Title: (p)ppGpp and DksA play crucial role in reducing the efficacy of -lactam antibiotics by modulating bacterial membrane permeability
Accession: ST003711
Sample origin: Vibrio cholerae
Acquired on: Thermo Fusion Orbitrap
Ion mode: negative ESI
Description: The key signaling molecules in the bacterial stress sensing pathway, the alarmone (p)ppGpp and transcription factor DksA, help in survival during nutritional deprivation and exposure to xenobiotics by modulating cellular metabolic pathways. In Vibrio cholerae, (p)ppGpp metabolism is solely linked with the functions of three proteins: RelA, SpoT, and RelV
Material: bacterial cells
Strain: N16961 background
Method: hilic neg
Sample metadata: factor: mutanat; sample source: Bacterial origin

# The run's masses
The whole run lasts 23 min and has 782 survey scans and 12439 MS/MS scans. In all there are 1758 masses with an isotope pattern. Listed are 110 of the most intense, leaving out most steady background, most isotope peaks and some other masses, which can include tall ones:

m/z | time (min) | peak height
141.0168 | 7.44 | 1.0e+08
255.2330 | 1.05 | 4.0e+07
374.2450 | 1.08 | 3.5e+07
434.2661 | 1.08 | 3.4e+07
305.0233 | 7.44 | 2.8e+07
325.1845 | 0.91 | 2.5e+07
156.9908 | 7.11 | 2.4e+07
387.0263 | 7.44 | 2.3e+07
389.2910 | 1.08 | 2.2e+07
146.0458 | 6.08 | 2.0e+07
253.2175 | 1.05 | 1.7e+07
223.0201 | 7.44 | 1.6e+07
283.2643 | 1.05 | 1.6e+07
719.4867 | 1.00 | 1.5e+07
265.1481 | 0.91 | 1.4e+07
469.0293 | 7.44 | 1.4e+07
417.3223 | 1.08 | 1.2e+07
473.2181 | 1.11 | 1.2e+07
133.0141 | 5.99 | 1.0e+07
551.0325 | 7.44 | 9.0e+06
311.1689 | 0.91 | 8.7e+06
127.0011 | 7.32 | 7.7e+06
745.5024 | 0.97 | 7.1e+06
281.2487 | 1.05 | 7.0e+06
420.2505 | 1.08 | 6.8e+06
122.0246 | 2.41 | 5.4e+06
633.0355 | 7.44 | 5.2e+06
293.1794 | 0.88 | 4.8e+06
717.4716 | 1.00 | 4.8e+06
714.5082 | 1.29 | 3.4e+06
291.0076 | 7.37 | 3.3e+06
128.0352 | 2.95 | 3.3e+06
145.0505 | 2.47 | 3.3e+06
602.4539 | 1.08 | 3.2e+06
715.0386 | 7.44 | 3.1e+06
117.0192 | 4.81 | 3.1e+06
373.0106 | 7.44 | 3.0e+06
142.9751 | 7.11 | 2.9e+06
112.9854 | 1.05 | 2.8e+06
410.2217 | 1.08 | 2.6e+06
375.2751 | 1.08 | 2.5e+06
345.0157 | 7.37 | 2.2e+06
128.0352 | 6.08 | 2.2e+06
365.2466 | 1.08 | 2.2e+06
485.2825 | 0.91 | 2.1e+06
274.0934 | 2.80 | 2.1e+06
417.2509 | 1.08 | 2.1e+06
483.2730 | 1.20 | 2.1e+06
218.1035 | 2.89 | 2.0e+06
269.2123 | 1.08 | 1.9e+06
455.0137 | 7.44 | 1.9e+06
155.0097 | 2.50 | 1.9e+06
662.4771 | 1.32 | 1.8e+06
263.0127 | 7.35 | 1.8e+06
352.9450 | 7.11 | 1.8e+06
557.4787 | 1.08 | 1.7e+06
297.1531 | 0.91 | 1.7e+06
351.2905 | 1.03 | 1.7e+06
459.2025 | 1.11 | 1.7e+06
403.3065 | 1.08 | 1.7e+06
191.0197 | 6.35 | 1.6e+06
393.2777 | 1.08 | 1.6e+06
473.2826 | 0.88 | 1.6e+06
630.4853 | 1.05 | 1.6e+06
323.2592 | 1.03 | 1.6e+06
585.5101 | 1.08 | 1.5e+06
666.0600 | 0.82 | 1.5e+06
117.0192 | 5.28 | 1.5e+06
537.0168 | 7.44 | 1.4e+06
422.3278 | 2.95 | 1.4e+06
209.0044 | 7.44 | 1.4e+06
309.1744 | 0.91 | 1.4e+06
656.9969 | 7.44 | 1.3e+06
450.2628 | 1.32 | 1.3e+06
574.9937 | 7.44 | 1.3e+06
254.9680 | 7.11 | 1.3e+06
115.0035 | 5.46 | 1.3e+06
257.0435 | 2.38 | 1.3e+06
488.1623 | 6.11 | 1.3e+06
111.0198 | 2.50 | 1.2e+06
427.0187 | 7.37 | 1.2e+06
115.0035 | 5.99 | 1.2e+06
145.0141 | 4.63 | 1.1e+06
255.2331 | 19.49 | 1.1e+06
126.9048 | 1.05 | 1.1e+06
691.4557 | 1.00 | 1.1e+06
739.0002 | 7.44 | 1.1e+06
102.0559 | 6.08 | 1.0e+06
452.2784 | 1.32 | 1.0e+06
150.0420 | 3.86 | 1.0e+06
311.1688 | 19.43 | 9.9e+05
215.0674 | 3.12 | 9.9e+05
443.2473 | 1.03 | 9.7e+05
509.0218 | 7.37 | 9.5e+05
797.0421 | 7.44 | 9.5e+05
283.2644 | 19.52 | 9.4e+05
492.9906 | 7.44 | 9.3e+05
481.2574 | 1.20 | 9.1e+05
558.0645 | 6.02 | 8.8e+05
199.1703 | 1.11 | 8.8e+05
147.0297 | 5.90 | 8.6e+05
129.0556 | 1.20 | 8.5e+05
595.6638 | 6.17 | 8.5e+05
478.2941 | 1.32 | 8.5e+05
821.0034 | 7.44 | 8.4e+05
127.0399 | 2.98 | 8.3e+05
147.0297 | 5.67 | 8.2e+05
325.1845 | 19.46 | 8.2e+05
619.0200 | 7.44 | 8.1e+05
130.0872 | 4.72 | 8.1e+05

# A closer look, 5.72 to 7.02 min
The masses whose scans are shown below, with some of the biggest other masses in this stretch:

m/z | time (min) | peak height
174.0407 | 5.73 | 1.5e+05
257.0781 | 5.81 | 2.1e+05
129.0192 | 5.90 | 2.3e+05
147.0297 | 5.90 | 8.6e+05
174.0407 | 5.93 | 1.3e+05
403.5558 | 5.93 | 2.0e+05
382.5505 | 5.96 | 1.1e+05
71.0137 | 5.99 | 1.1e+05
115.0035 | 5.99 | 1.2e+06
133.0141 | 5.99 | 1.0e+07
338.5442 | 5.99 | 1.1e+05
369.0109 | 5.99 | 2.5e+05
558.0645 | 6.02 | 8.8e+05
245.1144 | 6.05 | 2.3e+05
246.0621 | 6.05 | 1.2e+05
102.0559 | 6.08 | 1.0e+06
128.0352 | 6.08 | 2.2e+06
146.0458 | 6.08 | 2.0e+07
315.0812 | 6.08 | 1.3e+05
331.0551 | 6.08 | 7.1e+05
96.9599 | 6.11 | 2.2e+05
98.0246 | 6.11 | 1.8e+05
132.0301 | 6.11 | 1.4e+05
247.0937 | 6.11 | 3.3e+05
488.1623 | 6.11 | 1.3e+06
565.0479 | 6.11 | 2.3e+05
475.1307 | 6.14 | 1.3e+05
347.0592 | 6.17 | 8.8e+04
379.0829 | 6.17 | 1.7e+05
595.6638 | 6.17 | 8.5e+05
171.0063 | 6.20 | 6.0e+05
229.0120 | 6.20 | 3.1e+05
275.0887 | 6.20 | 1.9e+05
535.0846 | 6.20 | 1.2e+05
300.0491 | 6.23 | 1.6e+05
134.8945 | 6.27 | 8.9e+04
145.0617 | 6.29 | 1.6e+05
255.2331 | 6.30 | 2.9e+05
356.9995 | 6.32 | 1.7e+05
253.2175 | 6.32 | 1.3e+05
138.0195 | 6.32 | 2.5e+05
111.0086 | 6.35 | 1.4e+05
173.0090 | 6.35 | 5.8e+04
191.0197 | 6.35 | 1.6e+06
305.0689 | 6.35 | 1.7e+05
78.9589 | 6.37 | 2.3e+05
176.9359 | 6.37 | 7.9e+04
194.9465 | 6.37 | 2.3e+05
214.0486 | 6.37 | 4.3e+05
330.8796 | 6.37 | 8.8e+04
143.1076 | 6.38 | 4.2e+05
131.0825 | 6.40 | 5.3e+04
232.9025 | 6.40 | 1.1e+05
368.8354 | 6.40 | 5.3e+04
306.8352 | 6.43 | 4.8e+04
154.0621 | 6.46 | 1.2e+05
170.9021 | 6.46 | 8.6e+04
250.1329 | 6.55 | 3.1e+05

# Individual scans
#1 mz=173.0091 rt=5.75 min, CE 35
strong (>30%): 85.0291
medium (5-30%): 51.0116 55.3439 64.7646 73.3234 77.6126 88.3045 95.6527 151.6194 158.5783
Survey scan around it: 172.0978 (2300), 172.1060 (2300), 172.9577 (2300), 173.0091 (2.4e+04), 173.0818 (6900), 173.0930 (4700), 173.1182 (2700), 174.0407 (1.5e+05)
Composition C6H5O6-; not identified further. This scan alone may not settle the call. Some main peaks are unassigned, so the spectrum may be mixed.

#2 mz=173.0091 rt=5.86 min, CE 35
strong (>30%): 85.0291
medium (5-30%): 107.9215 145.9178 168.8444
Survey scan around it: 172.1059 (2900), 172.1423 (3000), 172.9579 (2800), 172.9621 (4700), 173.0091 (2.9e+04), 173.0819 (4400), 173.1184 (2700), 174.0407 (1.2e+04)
Composition C6H5O6-; not identified further. Likely class: Carboxylic acids and derivatives.

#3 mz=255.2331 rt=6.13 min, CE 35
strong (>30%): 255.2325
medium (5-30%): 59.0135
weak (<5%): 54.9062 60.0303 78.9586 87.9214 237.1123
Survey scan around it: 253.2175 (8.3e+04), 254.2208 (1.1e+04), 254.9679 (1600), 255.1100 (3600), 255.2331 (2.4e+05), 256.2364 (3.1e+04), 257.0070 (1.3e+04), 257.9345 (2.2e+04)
Ion formula probably C16H31O2-.
Possible structures for C16H32O2 [M-H]- (probability): tetradecan-2-yl acetate, CCCCCCCCCCCCC(C)OC(C)=O (0.10); tetradecan-6-yl acetate, CCCCCCCCC(CCCCC)OC(C)=O (0.06); Tetradecyl acetate, CCCCCCCCCCCCCCOC(C)=O (0.06); tetradecan-7-yl acetate, CCCCCCCC(CCCCCC)OC(C)=O (0.06); tetradecan-4-yl acetate, CCCCCCCCCCC(CCC)OC(C)=O (0.05); none of these (0.67)

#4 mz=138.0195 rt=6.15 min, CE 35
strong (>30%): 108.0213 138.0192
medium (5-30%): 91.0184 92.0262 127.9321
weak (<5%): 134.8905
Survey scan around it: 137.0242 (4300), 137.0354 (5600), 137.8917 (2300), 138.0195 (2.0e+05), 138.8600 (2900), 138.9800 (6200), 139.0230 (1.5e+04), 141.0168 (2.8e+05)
C6H4NO3-; most likely C6H5NO3 as [M-H]-. No structure assigned.

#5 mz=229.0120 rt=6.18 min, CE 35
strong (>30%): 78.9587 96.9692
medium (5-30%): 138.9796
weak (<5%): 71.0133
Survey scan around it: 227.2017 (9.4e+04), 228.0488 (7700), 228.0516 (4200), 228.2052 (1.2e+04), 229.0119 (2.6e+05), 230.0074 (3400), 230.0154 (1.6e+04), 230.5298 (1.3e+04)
[M-H]- of C5H11O8P; best candidate, uncertain: Ribose-5-phosphate, O=CC(O)C(O)C(O)COP(=O)(O)O.
Possible structures for C5H11O8P [M-H]- (probability): Ribose-5-phosphate, O=CC(O)C(O)C(O)COP(=O)(O)O (0.59); Ribose 5-phosphate, O=P(O)(O)OCC1OC(O)C(O)C1O (0.08); none of these (0.33)

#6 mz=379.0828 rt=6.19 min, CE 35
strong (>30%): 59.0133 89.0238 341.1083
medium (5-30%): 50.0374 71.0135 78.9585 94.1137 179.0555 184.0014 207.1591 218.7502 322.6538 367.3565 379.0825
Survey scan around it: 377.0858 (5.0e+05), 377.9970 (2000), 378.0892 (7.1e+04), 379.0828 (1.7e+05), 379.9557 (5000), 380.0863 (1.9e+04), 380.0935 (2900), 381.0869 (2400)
Ion formula probably C11H22O12P-. What was isolated is the M+2 isotope of that ion.

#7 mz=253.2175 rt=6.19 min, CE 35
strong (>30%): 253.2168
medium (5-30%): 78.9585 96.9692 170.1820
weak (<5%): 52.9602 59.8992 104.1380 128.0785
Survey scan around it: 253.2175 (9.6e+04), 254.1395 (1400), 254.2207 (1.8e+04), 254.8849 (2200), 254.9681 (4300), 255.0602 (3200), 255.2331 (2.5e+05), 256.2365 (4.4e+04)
Ion formula probably C16H29O2-.

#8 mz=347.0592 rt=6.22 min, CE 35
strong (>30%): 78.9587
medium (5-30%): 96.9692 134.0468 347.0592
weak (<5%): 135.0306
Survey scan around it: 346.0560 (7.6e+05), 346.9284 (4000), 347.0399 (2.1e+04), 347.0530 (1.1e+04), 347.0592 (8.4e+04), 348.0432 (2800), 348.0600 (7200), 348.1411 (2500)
Composition C10H13N5O7P-; not identified further. Likely class: Purine nucleotides. What was isolated is the M+1 isotope of that ion.

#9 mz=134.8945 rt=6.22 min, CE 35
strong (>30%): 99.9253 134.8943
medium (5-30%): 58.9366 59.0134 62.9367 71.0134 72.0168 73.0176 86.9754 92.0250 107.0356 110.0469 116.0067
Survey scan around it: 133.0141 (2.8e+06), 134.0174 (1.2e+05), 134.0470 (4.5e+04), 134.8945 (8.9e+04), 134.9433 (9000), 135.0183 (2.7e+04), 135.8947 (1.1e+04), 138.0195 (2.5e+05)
Likely inorganic or metal-containing ion. This scan alone may not settle the call.

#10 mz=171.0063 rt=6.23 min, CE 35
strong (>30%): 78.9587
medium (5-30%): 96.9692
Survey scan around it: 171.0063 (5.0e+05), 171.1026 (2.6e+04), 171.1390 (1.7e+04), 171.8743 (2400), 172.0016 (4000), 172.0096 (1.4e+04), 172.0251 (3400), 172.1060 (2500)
[M-H]- of C3H9O6P; best candidate, uncertain: Glycerol 3-phosphate, O=P(O)(O)OCC(O)CO.
Possible structures for C3H9O6P [M-H]- (probability): Glycerol 3-phosphate, O=P(O)(O)OCC(O)CO (0.53); Glycerol 2-phosphate, O=P(O)(O)OC(CO)CO (0.23); none of these (0.24)

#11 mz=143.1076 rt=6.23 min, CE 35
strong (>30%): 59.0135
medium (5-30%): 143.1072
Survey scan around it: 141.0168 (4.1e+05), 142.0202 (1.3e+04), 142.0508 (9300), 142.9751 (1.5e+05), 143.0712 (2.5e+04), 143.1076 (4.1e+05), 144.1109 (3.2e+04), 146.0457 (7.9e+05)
C8H15O2-; most likely C8H16O2 as [M-H]-. No structure assigned.
Possible structures for C8H16O2 [M-H]- (probability): Hexyl acetate, CCCCCCOC(C)=O (0.25); none of these (0.75)

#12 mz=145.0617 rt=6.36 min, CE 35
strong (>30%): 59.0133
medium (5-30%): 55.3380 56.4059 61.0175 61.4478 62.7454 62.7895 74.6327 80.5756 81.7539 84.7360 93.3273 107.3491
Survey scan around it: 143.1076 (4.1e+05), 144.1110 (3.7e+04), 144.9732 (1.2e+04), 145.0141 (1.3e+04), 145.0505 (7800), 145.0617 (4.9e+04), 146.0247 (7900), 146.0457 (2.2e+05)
Composition C5H9N2O3-; not identified further. This scan alone may not settle the call. Some main peaks are unassigned, so the spectrum may be mixed.

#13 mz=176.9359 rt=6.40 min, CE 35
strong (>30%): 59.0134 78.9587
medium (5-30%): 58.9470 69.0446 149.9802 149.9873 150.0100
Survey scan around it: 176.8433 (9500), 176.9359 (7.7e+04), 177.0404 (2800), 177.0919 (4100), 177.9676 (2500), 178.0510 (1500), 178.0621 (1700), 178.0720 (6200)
Likely inorganic or metal-containing ion.

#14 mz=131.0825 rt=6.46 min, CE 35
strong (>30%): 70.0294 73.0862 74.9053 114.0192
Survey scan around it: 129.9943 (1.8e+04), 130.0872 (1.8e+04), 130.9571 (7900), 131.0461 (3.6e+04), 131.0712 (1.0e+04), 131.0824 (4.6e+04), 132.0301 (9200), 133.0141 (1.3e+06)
Ion formula probably C5H11N2O2-. This scan alone may not settle the call. Some main peaks are unassigned, so the spectrum may be mixed. The spectrum may be mixed.

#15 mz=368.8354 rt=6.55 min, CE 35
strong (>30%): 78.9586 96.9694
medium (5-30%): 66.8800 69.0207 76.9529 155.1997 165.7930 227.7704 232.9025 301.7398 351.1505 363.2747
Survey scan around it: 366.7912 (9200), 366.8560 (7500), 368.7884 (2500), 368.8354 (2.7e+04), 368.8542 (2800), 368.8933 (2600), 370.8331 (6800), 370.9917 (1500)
Likely inorganic or metal-containing ion.

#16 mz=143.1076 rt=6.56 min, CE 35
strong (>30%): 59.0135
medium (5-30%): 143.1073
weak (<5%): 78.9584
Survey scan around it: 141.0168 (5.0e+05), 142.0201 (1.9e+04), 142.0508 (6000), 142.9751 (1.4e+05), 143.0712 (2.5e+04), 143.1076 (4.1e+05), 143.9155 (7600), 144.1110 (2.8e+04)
C8H15O2-; most likely C8H16O2 as [M-H]-. No structure assigned.
Possible structures for C8H16O2 [M-H]- (probability): octanoate, CCCCCCCC(=O)O (0.09); Hexyl acetate, CCCCCCOC(C)=O (0.06); 3,3-dimethylhexanoic acid, CCCC(C)(C)CC(=O)O (0.03); oct-4-ene-1,2-diol, CCCC=CCC(O)CO (0.03); 3,5-dimethylhexanoic acid, CC(C)CC(C)CC(=O)O (0.03); none of these (0.76)

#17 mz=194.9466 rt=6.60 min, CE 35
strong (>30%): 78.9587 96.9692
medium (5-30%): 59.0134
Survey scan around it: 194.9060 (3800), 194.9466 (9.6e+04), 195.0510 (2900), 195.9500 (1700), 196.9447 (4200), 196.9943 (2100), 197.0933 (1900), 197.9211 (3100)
Reads as salt cluster ion (C2H5O6PK-).

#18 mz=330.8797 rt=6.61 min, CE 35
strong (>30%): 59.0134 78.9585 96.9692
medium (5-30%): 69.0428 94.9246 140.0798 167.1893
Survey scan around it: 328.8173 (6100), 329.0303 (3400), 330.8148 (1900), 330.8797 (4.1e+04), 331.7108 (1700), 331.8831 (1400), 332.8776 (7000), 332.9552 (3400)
Likely inorganic or metal-containing ion.

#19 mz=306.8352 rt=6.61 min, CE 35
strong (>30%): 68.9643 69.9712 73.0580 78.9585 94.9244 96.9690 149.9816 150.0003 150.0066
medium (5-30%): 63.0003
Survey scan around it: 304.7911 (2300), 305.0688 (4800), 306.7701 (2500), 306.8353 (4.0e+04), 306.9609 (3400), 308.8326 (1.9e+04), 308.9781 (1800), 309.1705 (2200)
Likely inorganic or metal-containing ion.

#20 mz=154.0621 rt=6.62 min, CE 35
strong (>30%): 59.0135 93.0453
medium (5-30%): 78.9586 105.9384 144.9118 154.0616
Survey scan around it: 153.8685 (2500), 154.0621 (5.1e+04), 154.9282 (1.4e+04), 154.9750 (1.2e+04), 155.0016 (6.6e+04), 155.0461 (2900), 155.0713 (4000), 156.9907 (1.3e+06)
[M-H]- of C6H9N3O2, probably histidine, NC(Cc1c[nH]cn1)C(=O)O. Likely class: Carboxylic acids and derivatives. This scan alone may not settle the call.
Possible structures for C6H9N3O2 [M-H]- (probability): histidine, NC(Cc1c[nH]cn1)C(=O)O (0.85); none of these (0.15)

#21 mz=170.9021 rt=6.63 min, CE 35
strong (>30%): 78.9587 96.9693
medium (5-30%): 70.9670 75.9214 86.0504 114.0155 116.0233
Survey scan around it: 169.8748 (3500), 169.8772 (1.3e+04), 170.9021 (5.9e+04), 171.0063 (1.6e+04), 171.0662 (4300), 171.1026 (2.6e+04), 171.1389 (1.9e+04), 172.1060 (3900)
Likely inorganic or metal-containing ion. The spectrum may be mixed.

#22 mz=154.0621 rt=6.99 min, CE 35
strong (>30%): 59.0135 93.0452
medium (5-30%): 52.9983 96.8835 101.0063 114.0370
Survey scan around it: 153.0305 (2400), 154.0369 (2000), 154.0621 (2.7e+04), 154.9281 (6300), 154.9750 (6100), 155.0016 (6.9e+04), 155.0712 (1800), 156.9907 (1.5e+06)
C6H8N3O2-; most likely C6H9N3O2 as [M-H]-. No structure assigned.
Possible structures for C6H9N3O2 [M-H]- (probability): histidine, NC(Cc1c[nH]cn1)C(=O)O (0.29); none of these (0.71)

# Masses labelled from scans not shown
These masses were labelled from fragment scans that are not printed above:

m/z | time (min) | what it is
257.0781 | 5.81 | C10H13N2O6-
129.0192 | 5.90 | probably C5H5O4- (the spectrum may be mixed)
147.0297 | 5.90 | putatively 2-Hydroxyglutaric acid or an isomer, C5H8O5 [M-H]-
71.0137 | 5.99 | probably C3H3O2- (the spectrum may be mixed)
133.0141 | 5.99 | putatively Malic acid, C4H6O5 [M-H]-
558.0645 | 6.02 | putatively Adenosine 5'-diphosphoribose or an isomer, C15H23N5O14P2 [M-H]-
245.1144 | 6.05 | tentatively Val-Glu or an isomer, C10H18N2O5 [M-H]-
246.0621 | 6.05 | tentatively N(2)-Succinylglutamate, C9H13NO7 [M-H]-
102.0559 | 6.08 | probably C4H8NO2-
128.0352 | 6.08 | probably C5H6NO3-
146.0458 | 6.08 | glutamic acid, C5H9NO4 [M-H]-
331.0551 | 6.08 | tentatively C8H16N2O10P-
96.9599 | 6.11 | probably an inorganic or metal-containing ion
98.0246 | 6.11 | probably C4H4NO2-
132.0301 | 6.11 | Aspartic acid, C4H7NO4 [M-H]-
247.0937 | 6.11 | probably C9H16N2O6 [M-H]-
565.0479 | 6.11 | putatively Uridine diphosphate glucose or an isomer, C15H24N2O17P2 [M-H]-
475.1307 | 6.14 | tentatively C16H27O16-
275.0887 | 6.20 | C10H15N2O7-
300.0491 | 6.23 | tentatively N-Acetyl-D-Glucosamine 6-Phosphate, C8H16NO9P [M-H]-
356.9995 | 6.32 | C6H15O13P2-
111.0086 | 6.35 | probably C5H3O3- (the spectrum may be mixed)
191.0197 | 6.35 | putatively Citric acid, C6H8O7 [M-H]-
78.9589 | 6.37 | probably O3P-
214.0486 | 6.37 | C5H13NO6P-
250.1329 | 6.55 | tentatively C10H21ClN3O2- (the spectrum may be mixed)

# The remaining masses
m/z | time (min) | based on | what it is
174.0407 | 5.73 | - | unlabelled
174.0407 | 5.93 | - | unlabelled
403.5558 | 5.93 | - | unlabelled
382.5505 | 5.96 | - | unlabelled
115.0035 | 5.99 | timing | probably [M-H-H2O]- of the molecule that gives 133.0141 (putatively Malic acid)
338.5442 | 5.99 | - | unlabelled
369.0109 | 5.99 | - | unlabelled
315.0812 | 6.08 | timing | probably [2M+Na-2H]- of the molecule that gives 146.0458 (glutamic acid)
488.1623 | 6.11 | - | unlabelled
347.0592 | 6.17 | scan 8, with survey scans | probably an isotope peak of 346.0559
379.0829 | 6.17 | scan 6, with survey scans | probably an isotope peak of 377.0858
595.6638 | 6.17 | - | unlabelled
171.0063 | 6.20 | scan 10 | tentatively Glycerol 3-phosphate, C3H9O6P [M-H]-
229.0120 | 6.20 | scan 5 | tentatively Ribose-5-phosphate, C5H11O8P [M-H]-
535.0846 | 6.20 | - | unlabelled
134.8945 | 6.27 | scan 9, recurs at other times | probably an inorganic or metal-containing ion (perhaps background, or a peak's tail)
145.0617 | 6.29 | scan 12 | probably C5H9N2O3- (the spectrum may be mixed)
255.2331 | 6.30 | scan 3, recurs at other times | tentatively C16H31O2- (perhaps background, or a peak's tail)
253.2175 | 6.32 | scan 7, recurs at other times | tentatively C16H29O2- (perhaps background, or a peak's tail)
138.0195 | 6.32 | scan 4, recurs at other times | probably C6H5NO3 [M-H]- (perhaps background, or a peak's tail)
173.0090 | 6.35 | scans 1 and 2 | probably C6H5O6- (the spectrum may be mixed)
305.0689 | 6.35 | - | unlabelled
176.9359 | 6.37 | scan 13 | probably an inorganic or metal-containing ion
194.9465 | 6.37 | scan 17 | probably a salt cluster ion
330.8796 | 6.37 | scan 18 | probably an inorganic or metal-containing ion
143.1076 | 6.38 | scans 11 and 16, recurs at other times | probably C8H16O2 [M-H]- (perhaps background, or a peak's tail)
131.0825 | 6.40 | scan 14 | tentatively C5H11N2O2- (the spectrum may be mixed)
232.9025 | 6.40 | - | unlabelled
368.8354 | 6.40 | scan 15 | probably an inorganic or metal-containing ion
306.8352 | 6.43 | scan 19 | probably an inorganic or metal-containing ion
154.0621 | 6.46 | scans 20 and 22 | likely histidine, C6H9N3O2 [M-H]-
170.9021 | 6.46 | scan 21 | probably an inorganic or metal-containing ion

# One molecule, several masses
- At 5.99 min, 2 masses probably come from one molecule, putatively Malic acid (C4H6O5): 133.0141 [M-H]- and 115.0035 [M-H-H2O]-.
- At 6.08 min, 2 masses probably come from one molecule, glutamic acid (C5H9NO4): 146.0458 [M-H]- and 315.0812 [2M+Na-2H]-.